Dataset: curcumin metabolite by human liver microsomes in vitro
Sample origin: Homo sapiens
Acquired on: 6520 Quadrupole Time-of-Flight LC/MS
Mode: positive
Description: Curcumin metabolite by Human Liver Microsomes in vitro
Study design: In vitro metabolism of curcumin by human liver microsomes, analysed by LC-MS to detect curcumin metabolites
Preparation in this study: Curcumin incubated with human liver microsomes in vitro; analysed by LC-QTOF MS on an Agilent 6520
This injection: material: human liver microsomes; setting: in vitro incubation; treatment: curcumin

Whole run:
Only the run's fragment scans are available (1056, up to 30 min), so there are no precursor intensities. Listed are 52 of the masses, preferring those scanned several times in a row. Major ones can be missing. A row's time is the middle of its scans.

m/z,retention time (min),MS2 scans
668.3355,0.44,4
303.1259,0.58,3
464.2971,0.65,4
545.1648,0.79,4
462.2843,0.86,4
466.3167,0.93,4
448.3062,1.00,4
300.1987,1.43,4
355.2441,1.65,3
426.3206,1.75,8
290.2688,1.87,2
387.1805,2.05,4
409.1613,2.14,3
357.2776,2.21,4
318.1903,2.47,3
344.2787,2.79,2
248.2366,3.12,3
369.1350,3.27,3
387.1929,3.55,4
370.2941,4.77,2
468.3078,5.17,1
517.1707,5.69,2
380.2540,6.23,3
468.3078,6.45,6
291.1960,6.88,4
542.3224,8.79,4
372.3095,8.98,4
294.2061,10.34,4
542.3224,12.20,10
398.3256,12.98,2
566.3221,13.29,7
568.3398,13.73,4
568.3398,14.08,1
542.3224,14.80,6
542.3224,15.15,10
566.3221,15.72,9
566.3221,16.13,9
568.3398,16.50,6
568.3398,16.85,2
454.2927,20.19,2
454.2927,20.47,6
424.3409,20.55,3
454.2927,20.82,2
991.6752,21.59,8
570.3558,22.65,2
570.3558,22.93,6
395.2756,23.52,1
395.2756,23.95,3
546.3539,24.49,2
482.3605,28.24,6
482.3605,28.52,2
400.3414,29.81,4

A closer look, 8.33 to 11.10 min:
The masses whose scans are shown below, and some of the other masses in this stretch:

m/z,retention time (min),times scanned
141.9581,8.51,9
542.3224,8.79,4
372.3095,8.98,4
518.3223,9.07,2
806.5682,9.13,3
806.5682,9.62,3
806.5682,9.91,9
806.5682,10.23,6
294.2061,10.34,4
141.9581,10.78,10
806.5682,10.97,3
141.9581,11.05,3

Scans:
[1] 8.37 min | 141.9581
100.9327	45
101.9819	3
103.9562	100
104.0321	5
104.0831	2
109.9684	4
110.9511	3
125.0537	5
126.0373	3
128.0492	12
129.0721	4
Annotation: Reads as inorganic or metal-containing ion. Confidence 0.80.

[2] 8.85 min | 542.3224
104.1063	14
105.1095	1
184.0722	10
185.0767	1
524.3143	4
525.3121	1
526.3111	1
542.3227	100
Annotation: Lipid: LPC 20:5 (C28H48NO7P, [M+H]+). The chain is known only by its carbons and double bonds.
Fragment ions:
- m/z 104.1063 C5H14NO+
- m/z 524.3143 C28H47NO6P+ (H2O lost)
- m/z 542.3227 precursor

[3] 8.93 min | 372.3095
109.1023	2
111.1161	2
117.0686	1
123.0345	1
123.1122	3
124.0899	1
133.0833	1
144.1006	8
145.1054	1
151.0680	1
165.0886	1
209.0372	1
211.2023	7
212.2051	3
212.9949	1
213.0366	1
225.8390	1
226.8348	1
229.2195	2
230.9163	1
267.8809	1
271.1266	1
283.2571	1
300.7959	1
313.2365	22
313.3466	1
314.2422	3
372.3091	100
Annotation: Composition C21H42NO4+; not identified further. Confidence 0.97. Class: Fatty Acyls.
Fragment ions:
- m/z 111.1161 C8H15+
- m/z 117.0686 C9H9+
- m/z 144.1006 C7H14NO2+
- m/z 313.2365 C18H33O4+ (C3H9N lost)
- m/z 372.3091 precursor

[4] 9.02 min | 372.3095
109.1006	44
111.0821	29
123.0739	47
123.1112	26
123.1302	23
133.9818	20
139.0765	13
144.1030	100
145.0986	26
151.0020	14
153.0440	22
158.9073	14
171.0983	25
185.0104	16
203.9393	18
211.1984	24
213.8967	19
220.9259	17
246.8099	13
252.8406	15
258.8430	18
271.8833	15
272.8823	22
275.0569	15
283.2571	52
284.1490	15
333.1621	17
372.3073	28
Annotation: Ion formula probably C21H42NO4+. This scan alone may not settle the call. Much of the strong signal is not assigned to this ion.

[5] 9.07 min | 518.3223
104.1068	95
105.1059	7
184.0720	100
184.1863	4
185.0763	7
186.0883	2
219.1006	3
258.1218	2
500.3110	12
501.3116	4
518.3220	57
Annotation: LPC 18:3, C26H48NO7P, [M+H]+; lysophosphatidylcholine by its class-specific fragments. Double-bond position and branching are not determined.
Fragment ions:
- m/z 104.1068 C5H14NO+
- m/z 500.3110 C26H47NO6P+ (H2O lost)
- m/z 518.3220 precursor

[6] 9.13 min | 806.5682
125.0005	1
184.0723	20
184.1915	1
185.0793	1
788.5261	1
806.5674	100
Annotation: Fragments are those of a phosphatidylcholine. Mass fits PC 38:6, C46H80NO8P, as [M+H]+. Sum composition; the individual chains are not resolved.
Fragment ions:
- m/z 185.0793 C9H13O4+
- m/z 806.5674 precursor

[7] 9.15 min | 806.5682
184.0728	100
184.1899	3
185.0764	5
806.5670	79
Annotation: PC 38:6, C46H80NO8P, [M+H]+; phosphatidylcholine by its class-specific fragments.

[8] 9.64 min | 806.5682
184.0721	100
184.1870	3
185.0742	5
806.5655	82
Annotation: Level 3: PC 38:6 | C46H80NO8P | [M+H]+.

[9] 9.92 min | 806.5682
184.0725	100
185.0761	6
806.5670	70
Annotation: Likely formula C46H80NO8P ([M+H]+, ion C46H81NO8P+). Confidence 0.92. Class: Glycerophospholipids.

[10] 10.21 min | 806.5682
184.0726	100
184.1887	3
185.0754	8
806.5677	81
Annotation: Probably PC 38:6, C46H80NO8P, as [M+H]+. Confidence 0.83.

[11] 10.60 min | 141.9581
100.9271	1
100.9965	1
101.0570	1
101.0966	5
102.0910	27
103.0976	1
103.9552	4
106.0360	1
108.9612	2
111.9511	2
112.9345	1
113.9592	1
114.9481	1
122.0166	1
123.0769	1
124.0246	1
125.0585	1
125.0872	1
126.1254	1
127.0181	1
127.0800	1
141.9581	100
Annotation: Reads as inorganic or metal-containing ion. This scan alone may not settle the call. Confidence 0.78.

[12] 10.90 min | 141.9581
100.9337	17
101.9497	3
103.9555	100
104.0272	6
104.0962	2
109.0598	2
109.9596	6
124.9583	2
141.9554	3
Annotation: Reads as inorganic or metal-containing ion. Confidence 0.80.

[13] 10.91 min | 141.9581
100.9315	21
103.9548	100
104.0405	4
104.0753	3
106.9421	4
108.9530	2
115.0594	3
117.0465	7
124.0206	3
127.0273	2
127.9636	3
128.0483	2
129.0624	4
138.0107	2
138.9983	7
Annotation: Reads as inorganic or metal-containing ion. Confidence 0.80.

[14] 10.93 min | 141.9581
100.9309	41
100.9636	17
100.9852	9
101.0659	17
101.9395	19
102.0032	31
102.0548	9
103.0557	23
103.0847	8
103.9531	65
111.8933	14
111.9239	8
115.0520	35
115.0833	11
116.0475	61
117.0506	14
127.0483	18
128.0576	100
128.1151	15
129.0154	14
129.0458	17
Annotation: Reads as inorganic or metal-containing ion. This scan alone may not settle the call. Confidence 0.78.

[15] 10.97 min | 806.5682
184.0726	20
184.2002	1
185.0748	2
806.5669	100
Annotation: Likely formula C46H80NO8P ([M+H]+, ion C46H81NO8P+). Confidence 0.92. Class: Glycerophospholipids.

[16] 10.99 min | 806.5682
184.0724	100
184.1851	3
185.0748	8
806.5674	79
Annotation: Probably PC 38:6, C46H80NO8P, as [M+H]+. Confidence 0.89.

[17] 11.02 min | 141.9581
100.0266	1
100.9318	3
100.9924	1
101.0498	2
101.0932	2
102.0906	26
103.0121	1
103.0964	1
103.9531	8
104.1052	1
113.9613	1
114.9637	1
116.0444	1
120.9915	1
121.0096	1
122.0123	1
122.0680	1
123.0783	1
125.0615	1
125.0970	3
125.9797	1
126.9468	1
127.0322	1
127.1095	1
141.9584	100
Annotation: Reads as inorganic or metal-containing ion. This scan alone may not settle the call. Confidence 0.78.

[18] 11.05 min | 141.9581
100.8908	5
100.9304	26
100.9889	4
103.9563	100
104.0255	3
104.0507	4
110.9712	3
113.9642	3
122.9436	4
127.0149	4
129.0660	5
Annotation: Reads as inorganic or metal-containing ion. This scan alone may not settle the call. Confidence 0.78.

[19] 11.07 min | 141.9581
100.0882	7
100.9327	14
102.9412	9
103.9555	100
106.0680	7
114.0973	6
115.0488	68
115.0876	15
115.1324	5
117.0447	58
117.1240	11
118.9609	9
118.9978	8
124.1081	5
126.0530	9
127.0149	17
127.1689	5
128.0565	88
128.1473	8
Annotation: Reads as inorganic or metal-containing ion. This scan alone may not settle the call. Confidence 0.78.

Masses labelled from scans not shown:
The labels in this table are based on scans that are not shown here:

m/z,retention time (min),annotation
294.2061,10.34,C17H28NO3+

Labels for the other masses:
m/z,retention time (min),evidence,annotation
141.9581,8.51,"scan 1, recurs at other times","probably an inorganic or metal-containing ion (perhaps background, or a peak's tail)"
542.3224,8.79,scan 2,"LPC 20:5, C28H48NO7P [M+H]+"
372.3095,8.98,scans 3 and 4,C21H42NO4+
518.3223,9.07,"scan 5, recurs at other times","LPC 18:3, C26H48NO7P [M+H]+ (perhaps background, or a peak's tail)"
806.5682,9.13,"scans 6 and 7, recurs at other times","PC 38:6, C46H80NO8P [M+H]+ (perhaps background, or a peak's tail)"
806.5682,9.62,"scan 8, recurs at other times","PC 38:6, C46H80NO8P [M+H]+ (perhaps background, or a peak's tail)"
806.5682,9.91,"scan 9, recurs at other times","probably C46H80NO8P [M+H]+ (perhaps background, or a peak's tail)"
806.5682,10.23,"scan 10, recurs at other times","likely PC 38:6, C46H80NO8P [M+H]+ (perhaps background, or a peak's tail)"
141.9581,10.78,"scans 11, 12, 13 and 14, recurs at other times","probably an inorganic or metal-containing ion (perhaps background, or a peak's tail)"
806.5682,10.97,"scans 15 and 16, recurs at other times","likely PC 38:6, C46H80NO8P [M+H]+ (perhaps background, or a peak's tail)"
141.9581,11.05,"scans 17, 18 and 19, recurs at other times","probably an inorganic or metal-containing ion (perhaps background, or a peak's tail)"